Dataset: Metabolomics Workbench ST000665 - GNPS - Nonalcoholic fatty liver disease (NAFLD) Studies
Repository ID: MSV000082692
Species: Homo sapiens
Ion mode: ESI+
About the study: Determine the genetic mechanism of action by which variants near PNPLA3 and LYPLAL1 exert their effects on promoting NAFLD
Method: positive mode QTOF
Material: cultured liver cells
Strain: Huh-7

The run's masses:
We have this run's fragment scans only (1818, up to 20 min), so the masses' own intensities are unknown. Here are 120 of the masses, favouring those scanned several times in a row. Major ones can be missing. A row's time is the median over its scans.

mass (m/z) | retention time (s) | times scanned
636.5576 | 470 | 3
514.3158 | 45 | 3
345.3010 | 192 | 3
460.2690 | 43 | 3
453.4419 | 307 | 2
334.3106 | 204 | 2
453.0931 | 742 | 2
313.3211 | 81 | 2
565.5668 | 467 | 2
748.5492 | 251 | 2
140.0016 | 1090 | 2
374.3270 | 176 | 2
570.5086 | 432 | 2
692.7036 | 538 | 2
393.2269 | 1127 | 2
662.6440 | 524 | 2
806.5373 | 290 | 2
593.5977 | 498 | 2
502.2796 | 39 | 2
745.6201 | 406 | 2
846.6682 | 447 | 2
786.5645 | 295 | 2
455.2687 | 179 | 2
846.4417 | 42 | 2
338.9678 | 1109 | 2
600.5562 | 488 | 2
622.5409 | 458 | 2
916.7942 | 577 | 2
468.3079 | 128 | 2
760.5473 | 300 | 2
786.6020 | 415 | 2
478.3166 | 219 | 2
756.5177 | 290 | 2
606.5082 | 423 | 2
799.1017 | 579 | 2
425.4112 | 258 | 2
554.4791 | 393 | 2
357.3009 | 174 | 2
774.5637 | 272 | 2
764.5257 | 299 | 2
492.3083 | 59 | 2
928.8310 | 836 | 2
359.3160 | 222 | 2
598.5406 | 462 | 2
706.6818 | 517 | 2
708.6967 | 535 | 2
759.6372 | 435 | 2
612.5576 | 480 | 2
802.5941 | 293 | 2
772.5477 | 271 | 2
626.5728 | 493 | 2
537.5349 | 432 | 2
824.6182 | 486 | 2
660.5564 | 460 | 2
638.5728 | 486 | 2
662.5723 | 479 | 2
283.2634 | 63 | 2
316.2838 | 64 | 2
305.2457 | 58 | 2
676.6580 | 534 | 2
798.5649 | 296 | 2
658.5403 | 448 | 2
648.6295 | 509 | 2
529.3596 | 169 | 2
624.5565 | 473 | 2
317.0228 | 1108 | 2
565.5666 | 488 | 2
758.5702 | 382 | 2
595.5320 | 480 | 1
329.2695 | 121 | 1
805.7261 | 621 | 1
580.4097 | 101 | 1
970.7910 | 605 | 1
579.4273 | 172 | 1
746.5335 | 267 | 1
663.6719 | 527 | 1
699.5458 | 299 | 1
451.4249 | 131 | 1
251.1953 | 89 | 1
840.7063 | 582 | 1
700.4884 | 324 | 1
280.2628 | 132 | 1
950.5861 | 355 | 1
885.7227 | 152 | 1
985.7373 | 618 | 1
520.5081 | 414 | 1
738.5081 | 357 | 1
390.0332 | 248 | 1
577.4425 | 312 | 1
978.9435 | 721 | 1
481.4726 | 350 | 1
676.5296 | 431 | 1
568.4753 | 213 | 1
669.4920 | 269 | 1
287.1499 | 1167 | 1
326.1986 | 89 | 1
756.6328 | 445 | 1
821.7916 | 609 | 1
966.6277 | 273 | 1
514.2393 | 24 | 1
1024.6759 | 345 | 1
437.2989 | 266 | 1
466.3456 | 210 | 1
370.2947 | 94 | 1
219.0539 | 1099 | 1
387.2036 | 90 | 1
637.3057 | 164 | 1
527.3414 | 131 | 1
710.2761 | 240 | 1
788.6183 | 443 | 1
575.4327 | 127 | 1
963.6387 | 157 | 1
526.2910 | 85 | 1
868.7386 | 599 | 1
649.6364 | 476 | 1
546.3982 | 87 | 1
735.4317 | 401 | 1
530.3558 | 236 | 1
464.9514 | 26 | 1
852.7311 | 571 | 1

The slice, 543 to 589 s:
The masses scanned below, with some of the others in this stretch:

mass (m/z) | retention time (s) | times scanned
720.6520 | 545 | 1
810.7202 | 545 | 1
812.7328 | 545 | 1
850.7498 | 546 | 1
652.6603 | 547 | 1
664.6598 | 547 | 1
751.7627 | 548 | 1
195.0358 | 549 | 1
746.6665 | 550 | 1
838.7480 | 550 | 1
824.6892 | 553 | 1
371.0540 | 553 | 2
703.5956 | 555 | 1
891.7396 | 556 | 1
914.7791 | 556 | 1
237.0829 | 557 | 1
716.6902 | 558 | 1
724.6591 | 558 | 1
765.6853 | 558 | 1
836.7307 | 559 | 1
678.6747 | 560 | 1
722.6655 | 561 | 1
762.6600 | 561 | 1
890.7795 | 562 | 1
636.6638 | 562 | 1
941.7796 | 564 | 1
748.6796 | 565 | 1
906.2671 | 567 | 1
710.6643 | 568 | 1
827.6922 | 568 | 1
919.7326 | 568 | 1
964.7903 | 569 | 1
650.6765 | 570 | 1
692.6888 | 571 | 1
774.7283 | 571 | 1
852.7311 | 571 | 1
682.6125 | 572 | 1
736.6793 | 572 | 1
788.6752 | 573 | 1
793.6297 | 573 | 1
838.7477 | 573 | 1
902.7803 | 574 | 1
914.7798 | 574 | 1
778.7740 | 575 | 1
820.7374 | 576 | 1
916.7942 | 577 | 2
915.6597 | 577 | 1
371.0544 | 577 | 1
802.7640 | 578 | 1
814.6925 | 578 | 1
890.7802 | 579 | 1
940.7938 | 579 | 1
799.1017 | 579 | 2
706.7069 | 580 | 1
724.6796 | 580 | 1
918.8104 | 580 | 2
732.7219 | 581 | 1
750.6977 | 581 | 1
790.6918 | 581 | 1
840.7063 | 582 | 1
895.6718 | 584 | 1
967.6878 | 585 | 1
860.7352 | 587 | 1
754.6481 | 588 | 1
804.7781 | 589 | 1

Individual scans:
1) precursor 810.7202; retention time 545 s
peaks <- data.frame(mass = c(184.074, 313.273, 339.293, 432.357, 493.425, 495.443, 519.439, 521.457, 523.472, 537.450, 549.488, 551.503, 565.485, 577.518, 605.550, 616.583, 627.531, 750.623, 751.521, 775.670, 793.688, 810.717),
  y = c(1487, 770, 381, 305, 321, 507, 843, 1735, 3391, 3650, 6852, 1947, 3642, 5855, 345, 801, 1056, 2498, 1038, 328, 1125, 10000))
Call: Likely formula C49H92O7 ([M+NH4]+, ion C49H96NO7+). Estimated probability 0.72.
Peak formulas, by exact mass: m/z 313.273 C19H37O3+ | m/z 493.425 C31H57O4+ | m/z 495.443 C31H59O4+ | m/z 521.457 C33H61O4+ | m/z 523.472 C33H63O4+ | m/z 537.450 C33H61O5+ | m/z 549.488 C35H65O4+ | m/z 551.503 C35H67O4+ | m/z 565.485 C35H65O5+ | m/z 577.518 C37H69O4+ | m/z 605.550 C39H73O4+ | m/z 616.583 C41H76O3+• | m/z 810.717 C49H96NO7+ precursor

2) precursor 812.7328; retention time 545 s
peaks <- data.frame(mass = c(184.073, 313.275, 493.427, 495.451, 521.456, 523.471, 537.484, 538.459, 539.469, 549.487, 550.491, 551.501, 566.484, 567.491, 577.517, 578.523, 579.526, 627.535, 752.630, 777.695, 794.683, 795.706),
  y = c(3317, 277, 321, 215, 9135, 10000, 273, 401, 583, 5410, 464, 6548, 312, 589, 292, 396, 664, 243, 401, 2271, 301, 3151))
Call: Neutral losses: NH3 to 795.706, H2O + NH3 to 777.695.

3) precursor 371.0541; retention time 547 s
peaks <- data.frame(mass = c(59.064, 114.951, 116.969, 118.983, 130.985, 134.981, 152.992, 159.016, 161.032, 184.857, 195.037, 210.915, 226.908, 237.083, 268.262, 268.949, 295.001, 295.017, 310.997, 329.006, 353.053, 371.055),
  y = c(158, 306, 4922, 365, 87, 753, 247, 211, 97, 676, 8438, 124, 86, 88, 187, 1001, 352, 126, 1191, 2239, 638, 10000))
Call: Reads as metal adduct ion. Estimated probability 0.78.

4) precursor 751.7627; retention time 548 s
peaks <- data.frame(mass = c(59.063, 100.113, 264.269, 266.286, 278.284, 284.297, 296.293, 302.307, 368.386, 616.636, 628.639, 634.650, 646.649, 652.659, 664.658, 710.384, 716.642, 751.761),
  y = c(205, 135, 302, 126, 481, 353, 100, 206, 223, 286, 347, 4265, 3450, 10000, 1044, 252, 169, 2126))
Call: Tentative formulas, best first: C48H99N2O3+ 0.26.

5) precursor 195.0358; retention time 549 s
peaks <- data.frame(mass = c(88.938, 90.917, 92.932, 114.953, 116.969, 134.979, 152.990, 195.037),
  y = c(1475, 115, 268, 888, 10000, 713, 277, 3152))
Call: Reads as inorganic or metal-containing ion. Estimated probability 0.80.

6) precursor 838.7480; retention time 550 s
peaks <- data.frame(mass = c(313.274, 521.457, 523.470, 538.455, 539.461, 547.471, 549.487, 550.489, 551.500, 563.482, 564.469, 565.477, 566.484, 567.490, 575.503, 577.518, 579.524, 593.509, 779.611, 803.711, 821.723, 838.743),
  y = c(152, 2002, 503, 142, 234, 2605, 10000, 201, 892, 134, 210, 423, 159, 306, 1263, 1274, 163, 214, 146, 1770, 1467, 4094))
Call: Likely formula C51H96O7 ([M+NH4]+, ion C51H100NO7+). Estimated probability 0.94.
Peak formulas, by exact mass: m/z 521.457 C33H61O4+ | m/z 523.470 C33H63O4+ | m/z 549.487 C35H65O4+ | m/z 577.518 C37H69O4+ | m/z 803.711 C51H95O6+ | m/z 821.723 C51H97O7+ | m/z 838.743 C51H100NO7+ precursor

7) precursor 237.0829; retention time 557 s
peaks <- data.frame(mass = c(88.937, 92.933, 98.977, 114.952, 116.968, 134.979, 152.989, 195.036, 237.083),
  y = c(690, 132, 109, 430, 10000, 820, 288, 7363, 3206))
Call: Reads as inorganic or metal-containing ion. Estimated probability 0.93.

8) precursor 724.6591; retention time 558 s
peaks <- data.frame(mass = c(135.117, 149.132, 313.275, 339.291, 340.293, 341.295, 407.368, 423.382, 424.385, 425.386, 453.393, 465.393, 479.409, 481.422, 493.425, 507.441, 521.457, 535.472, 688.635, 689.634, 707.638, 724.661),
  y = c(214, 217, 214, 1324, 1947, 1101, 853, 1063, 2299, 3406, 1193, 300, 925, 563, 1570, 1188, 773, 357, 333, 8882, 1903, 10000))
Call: Ion formula probably C48H86NO3+. This scan alone may not settle the call.

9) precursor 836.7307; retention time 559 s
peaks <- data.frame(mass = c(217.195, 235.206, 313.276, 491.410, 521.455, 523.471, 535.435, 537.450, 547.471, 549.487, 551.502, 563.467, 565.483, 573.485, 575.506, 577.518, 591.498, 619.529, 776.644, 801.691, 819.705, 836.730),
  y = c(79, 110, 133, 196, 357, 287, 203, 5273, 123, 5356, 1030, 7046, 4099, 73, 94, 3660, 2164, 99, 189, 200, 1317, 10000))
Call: Likely formula C51H94O7 ([M+NH4]+, ion C51H98NO7+). Estimated probability 0.98.
Peak formulas, by exact mass: m/z 521.455 C33H61O4+ | m/z 523.471 C33H63O4+ | m/z 537.450 C33H61O5+ | m/z 549.487 C35H65O4+ | m/z 551.502 C35H67O4+ | m/z 563.467 C35H63O5+ | m/z 565.483 C35H65O5+ | m/z 577.518 C37H69O4+ | m/z 591.498 C37H67O5+ | m/z 819.705 C51H95O7+ | m/z 836.730 C51H98NO7+ precursor

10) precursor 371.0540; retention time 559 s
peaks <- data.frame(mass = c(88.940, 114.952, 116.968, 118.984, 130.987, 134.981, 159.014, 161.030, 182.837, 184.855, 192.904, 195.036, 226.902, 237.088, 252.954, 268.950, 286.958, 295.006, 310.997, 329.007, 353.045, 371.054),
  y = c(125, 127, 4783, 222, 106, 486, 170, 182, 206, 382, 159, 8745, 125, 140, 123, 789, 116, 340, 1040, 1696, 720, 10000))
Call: Reads as metal adduct ion. Estimated probability 0.78.

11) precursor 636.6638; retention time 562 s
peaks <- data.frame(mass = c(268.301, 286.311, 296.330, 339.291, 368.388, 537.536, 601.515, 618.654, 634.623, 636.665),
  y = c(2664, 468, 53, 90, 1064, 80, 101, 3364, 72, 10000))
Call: [M+H]+ of C42H85NO2; a weak lead is N-[(2S,3R)-3-hydroxyoctadecan-2-yl]tetracosanamide, CCCCCCCCCCCCCCCCCCCCCCCC(=O)NC(C)C(O)CCCCCCCCCCCCCCC or something close to it. Estimated probability 0.53.
Peak formulas, by exact mass: m/z 268.301 C18H38N+ | m/z 286.311 C18H40NO+ | m/z 368.388 C24H50NO+ | m/z 618.654 C42H84NO+ | m/z 636.665 C42H86NO2+ precursor

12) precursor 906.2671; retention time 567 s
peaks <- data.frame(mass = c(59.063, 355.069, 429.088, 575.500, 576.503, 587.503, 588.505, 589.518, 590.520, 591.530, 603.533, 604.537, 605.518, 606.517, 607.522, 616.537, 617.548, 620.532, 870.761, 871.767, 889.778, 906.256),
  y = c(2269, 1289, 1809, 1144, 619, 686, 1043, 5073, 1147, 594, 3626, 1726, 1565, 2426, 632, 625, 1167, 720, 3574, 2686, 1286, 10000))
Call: Reads as siloxane background ion. This scan alone may not settle the call. Estimated probability 0.90.

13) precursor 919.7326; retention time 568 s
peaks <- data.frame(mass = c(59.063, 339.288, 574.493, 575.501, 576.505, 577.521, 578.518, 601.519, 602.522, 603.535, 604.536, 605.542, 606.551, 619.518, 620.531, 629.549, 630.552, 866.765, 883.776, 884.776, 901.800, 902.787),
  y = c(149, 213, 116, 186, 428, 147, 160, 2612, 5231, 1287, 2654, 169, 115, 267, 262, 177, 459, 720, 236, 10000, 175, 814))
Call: Ion formula probably C57H100NaO7+. This ion alone may not settle the call.

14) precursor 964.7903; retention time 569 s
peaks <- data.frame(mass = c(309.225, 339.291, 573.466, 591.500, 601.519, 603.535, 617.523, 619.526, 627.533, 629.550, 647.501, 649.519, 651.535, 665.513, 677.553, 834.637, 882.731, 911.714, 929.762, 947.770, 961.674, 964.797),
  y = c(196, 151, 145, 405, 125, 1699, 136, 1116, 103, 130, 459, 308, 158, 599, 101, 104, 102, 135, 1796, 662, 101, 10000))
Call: Ion formula probably C61H106NO7+.
Peak formulas, by exact mass: m/z 339.291 C21H39O3+ | m/z 573.466 C40H61O2+ | m/z 591.500 C37H67O5+ | m/z 601.519 C39H69O4+ | m/z 603.535 C39H71O4+ | m/z 627.533 C41H71O4+ | m/z 629.550 C41H73O4+ | m/z 647.501 C43H67O4+ | m/z 649.519 C43H69O4+ | m/z 651.535 C43H71O4+ | m/z 665.513 C43H69O5+ | m/z 677.553 C45H73O4+ | m/z 882.731 C59H96NO4+ | m/z 929.762 C61H101O6+ | m/z 947.770 C61H103O7+ | m/z 964.797 C61H106NO7+ precursor

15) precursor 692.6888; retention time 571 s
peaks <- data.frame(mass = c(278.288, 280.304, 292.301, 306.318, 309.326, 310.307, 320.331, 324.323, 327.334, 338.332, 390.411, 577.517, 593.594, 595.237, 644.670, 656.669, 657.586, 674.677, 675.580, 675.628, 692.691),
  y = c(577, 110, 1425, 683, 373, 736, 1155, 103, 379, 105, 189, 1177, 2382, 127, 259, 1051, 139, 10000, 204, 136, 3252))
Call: Neutral losses: H2O to 674.677, 2 H2O to 656.669.

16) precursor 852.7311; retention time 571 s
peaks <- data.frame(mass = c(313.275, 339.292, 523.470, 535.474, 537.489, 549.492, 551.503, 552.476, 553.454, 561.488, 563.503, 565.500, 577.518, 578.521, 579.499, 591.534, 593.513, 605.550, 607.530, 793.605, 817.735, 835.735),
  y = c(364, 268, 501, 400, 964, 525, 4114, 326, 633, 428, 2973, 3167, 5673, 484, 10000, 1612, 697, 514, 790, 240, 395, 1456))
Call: Ion formula probably C51H98NO8+.
Peak formulas, by exact mass: m/z 523.470 C33H63O4+ | m/z 535.474 C34H63O4+ | m/z 537.489 C34H65O4+ | m/z 549.492 C35H65O4+ | m/z 551.503 C35H67O4+ | m/z 561.488 C36H65O4+ | m/z 563.503 C36H67O4+ | m/z 577.518 C37H69O4+ | m/z 579.499 C36H67O5+ | m/z 591.534 C38H71O4+ | m/z 593.513 C37H69O5+ | m/z 605.550 C39H73O4+ | m/z 607.530 C38H71O5+

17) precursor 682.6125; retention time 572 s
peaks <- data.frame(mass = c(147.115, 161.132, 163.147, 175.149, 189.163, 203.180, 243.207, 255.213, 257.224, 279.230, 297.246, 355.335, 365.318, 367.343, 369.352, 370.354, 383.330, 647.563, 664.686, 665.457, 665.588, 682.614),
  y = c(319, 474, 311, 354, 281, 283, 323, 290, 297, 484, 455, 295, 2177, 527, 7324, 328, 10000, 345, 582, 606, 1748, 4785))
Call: Lipid CE 18:2;O (C45H76O3, [M+NH4]+); chains and positions are not fixed. Estimated probability 0.93.
Peak formulas, by exact mass: m/z 369.352 C27H45+ | m/z 383.330 C27H43O+ | m/z 665.588 C45H77O3+ | m/z 682.614 C45H80NO3+ precursor

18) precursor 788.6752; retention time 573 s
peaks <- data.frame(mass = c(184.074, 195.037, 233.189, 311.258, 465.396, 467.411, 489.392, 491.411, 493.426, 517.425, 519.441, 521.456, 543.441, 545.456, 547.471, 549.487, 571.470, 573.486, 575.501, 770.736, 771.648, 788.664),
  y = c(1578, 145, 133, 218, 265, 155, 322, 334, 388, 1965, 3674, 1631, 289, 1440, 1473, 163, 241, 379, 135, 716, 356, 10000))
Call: [M+NH4]+ of TG 46:4, C49H86O6 (rule-based lipid annotation).
Peak formulas, by exact mass: m/z 311.258 C19H35O3+ | m/z 465.396 C29H53O4+ | m/z 467.411 C29H55O4+ | m/z 489.392 C31H53O4+ | m/z 491.411 C31H55O4+ | m/z 493.426 C31H57O4+ | m/z 517.425 C33H57O4+ | m/z 519.441 C33H59O4+ | m/z 521.456 C33H61O4+ | m/z 543.441 C35H59O4+ | m/z 545.456 C35H61O4+ | m/z 547.471 C35H63O4+ | m/z 549.487 C35H65O4+ | m/z 573.486 C37H65O4+ | m/z 771.648 C49H87O6+

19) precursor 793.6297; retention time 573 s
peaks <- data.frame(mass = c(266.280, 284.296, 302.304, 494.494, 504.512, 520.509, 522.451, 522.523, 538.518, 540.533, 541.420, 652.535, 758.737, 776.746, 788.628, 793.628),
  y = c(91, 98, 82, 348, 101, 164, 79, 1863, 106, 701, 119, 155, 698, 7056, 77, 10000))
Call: Elutes with scan 18, and together they fit one molecule, C49H86O6, as [M+NH4]+ there and [M+Na]+ here. So this ion is probably C49H86NaO6+.

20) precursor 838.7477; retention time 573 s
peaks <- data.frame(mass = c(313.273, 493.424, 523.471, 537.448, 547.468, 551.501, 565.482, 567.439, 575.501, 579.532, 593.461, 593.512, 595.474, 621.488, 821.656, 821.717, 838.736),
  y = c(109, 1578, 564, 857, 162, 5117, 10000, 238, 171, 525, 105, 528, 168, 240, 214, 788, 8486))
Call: Ion formula probably C51H100NO7+.
Peak formulas, by exact mass: m/z 493.424 C31H57O4+ | m/z 523.471 C33H63O4+ | m/z 551.501 C35H67O4+ | m/z 565.482 C35H65O5+ | m/z 593.512 C37H69O5+

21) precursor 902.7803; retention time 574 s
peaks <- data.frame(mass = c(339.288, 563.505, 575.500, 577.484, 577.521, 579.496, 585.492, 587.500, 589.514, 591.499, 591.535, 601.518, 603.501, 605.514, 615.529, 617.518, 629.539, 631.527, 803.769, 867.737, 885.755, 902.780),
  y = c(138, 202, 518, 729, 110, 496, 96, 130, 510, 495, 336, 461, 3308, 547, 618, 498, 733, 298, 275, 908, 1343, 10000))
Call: Likely formula C56H100O7 ([M+NH4]+, ion C56H104NO7+). Estimated probability 0.96. Class: Glycerolipids.
Peak formulas, by exact mass: m/z 563.505 C36H67O4+ | m/z 577.484 C36H65O5+ | m/z 591.499 C37H67O5+ | m/z 591.535 C38H71O4+ | m/z 601.518 C39H69O4+ | m/z 603.501 C38H67O5+ | m/z 605.514 C38H69O5+ | m/z 617.518 C39H69O5+ | m/z 629.539 C37H73O7+ | m/z 885.755 C56H101O7+ | m/z 902.780 C56H104NO7+ precursor

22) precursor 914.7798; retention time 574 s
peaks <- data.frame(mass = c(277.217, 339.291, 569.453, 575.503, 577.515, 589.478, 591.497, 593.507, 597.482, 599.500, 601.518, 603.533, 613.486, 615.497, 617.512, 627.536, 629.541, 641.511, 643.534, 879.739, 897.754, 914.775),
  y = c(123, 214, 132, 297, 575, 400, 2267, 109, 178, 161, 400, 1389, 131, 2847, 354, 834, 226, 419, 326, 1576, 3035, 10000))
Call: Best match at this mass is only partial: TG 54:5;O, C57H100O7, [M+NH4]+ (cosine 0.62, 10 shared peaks). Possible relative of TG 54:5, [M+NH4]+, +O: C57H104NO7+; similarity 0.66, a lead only. Neutral losses: NH3 to 897.754.

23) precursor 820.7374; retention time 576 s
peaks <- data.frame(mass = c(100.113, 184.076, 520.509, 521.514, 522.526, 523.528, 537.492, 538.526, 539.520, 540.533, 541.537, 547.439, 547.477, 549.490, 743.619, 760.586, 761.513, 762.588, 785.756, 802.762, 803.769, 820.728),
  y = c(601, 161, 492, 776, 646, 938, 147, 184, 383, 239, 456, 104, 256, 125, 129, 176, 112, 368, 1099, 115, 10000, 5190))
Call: Ion formula probably C51H98NO6+. This ion alone may not settle the call.

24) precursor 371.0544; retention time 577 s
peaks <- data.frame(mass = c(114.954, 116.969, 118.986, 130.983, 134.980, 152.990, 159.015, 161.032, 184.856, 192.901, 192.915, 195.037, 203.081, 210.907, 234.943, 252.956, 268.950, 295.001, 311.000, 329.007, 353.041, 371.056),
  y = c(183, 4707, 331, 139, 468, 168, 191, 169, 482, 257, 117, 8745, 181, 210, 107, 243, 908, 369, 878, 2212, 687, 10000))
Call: Reads as metal adduct ion. Estimated probability 0.78.

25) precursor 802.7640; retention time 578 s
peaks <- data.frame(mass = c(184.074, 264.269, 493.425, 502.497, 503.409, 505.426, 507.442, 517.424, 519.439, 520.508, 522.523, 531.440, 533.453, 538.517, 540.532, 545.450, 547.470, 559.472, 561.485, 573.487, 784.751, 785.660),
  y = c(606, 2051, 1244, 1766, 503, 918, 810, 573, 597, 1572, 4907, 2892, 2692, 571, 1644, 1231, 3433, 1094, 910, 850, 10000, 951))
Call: Ion formula probably C52H100NO4+. This scan alone may not settle the call.

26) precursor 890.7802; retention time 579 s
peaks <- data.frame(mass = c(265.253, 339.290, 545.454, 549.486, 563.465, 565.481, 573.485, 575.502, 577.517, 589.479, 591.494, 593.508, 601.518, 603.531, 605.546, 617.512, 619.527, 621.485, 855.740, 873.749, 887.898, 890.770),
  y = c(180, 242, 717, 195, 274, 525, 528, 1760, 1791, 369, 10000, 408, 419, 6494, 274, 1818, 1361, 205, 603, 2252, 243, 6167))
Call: The ion is C55H104NO7+. This scan alone may not settle the call.

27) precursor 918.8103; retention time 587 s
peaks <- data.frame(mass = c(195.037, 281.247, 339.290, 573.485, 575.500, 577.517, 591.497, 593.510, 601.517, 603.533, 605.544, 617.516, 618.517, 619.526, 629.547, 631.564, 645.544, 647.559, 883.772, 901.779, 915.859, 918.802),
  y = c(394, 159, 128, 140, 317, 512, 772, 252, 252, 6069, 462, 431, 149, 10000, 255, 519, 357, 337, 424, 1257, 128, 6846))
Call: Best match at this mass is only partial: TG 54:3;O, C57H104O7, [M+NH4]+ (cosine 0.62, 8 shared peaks).

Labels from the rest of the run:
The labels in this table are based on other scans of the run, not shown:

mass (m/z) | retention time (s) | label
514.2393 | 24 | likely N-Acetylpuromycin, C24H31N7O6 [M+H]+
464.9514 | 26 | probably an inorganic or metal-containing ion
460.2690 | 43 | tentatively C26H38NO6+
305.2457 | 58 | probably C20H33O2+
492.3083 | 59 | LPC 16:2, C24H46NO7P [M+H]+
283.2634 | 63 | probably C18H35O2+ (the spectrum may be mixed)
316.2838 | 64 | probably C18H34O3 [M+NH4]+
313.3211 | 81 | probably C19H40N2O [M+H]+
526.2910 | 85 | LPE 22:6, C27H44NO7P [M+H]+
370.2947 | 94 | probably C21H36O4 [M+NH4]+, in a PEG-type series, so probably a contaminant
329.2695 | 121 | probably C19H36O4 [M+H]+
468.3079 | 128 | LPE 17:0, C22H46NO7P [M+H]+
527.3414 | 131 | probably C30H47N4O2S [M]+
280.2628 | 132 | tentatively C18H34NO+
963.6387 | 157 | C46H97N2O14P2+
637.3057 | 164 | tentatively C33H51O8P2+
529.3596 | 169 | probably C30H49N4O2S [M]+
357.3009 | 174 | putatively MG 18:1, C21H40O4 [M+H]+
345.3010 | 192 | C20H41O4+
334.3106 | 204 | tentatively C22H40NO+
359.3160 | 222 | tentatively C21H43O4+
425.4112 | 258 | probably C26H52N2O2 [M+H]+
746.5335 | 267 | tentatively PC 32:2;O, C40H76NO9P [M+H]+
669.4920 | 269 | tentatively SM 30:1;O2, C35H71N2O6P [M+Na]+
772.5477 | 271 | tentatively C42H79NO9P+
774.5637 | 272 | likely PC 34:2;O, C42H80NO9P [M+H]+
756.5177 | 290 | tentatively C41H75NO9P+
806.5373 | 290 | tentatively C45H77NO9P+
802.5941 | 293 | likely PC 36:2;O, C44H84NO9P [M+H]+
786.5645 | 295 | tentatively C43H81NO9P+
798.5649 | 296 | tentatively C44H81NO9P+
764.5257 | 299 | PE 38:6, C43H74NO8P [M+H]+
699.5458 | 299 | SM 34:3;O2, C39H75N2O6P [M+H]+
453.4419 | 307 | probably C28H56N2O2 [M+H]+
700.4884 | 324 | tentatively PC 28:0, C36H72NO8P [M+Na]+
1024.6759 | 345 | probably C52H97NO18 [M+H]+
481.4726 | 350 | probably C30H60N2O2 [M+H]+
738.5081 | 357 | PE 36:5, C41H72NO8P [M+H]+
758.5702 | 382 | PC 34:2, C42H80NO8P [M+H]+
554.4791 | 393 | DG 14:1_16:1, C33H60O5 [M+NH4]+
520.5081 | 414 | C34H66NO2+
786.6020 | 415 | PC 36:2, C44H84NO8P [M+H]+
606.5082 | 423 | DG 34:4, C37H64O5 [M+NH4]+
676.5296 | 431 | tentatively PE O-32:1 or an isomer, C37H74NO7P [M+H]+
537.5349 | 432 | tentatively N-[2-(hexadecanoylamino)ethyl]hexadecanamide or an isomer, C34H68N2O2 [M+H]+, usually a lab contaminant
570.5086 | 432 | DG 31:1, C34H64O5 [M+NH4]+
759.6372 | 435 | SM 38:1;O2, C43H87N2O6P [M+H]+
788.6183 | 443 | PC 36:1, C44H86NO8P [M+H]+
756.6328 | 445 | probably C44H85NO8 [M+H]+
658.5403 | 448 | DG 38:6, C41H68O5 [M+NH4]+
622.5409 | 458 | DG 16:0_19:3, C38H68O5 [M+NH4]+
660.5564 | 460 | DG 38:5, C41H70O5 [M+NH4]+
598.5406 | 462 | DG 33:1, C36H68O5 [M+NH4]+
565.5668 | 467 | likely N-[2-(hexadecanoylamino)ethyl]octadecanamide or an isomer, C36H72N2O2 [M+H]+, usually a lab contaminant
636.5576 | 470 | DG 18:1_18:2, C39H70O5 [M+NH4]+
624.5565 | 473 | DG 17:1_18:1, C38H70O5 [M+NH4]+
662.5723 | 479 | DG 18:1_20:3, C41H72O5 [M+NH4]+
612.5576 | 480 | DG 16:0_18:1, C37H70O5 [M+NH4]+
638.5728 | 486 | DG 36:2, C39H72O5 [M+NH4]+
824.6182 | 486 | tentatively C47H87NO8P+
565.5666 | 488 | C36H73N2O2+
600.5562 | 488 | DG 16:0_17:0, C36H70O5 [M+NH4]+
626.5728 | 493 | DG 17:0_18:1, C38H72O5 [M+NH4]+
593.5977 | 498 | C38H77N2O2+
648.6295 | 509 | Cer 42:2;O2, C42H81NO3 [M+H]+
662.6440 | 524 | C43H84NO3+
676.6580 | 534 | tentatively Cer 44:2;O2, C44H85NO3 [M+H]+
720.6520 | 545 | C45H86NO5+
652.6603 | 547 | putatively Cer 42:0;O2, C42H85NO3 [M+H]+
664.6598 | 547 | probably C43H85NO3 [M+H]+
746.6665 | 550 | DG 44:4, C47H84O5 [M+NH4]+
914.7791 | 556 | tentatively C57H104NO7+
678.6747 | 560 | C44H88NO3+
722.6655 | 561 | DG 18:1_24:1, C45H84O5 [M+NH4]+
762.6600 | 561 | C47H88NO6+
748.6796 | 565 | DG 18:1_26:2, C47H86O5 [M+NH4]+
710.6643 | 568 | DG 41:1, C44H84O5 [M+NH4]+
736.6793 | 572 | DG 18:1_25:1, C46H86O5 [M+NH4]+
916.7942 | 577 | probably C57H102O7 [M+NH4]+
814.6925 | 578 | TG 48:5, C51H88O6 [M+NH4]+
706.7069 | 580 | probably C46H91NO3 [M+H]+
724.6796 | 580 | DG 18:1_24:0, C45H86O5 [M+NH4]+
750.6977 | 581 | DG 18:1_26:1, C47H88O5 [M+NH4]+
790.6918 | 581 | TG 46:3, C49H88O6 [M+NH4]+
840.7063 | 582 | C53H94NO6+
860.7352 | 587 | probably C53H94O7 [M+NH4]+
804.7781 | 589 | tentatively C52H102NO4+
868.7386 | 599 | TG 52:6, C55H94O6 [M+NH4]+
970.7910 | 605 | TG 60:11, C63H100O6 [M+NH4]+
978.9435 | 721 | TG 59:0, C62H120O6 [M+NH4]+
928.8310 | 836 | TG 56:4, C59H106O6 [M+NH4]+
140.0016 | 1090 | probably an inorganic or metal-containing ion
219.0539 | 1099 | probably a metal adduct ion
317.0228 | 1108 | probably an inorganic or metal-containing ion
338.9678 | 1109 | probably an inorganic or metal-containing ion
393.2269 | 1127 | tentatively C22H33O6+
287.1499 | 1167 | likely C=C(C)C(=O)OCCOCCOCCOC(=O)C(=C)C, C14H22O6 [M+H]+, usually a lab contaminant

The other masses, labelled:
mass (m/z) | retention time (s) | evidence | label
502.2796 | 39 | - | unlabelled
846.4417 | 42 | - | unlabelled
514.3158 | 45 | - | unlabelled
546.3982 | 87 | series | likely an ethoxylated polymer, in a series 44.026 Da apart in neutral mass
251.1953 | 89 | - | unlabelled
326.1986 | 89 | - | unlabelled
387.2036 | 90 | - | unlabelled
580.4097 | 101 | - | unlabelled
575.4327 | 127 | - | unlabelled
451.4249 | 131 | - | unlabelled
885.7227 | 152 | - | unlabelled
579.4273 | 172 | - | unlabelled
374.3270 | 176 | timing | probably [M+NH4]+ of the molecule that gives 357.3009 (putatively MG 18:1)
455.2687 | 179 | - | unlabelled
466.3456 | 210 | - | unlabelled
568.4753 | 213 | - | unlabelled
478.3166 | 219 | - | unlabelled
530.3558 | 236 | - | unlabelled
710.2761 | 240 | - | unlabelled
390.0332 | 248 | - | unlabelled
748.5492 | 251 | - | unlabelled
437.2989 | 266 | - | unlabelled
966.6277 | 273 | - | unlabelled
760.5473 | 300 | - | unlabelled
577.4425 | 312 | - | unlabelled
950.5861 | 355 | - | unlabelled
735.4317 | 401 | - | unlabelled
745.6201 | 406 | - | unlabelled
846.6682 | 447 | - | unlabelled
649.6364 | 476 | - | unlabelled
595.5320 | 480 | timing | probably [M+H]+ of the molecule that gives 612.5576 (DG 16:0_18:1)
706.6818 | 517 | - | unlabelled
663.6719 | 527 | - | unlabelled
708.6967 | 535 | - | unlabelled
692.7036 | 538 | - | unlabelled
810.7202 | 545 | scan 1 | probably C49H92O7 [M+NH4]+
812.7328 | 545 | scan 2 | unlabelled
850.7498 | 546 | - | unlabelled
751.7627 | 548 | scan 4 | unlabelled
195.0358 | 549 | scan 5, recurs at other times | probably an inorganic or metal-containing ion (perhaps background, or a peak's tail)
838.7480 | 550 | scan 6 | probably C51H96O7 [M+NH4]+
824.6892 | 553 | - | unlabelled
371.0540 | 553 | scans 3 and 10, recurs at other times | probably a metal adduct ion (perhaps background, or a peak's tail)
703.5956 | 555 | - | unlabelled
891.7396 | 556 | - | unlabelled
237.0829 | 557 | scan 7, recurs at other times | probably an inorganic or metal-containing ion (perhaps background, or a peak's tail)
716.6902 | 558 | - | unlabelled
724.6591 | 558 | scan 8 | tentatively C48H86NO3+
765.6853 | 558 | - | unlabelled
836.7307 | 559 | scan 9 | probably C51H94O7 [M+NH4]+
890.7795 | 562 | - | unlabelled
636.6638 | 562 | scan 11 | tentatively N-[(2S,3R)-3-hydroxyoctadecan-2-yl]tetracosanamide or an isomer, C42H85NO2 [M+H]+
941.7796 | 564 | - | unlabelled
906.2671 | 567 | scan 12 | probably a siloxane background ion
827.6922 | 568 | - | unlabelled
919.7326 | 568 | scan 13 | tentatively C57H100NaO7+
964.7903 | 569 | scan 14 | tentatively C61H106NO7+
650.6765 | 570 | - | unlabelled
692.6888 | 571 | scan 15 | unlabelled
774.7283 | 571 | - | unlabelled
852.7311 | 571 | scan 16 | tentatively C51H98NO8+
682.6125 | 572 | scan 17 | CE 18:2;O, C45H76O3 [M+NH4]+
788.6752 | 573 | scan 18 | TG 46:4, C49H86O6 [M+NH4]+
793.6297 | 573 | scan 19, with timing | probably [M+Na]+ of the molecule that gives 788.6752 (TG 46:4)
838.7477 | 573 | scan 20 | tentatively C51H100NO7+
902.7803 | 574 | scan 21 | probably C56H100O7 [M+NH4]+
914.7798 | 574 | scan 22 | unlabelled
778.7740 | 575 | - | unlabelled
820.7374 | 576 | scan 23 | tentatively C51H98NO6+
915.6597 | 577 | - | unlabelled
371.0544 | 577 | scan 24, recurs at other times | probably a metal adduct ion (perhaps background, or a peak's tail)
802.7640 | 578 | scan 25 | tentatively C52H100NO4+
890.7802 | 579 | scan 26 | probably C55H104NO7+
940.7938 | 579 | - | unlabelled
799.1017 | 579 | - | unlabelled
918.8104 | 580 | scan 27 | unlabelled
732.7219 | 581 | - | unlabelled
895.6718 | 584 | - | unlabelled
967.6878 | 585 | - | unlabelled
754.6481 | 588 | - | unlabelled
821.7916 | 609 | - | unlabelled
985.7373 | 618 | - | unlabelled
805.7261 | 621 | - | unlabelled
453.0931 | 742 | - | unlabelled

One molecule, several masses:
- At 174 s, 2 masses probably come from one molecule, putatively MG 18:1 (C21H40O4): 357.3009 [M+H]+ and 374.3270 [M+NH4]+.
- At 480 s, 2 masses probably come from one molecule, DG 16:0_18:1 (C37H70O5): 612.5576 [M+NH4]+ and 595.5320 [M+H]+.
- At 573 s, 2 masses probably come from one molecule, TG 46:4 (C49H86O6): 788.6752 [M+NH4]+ and 793.6297 [M+Na]+.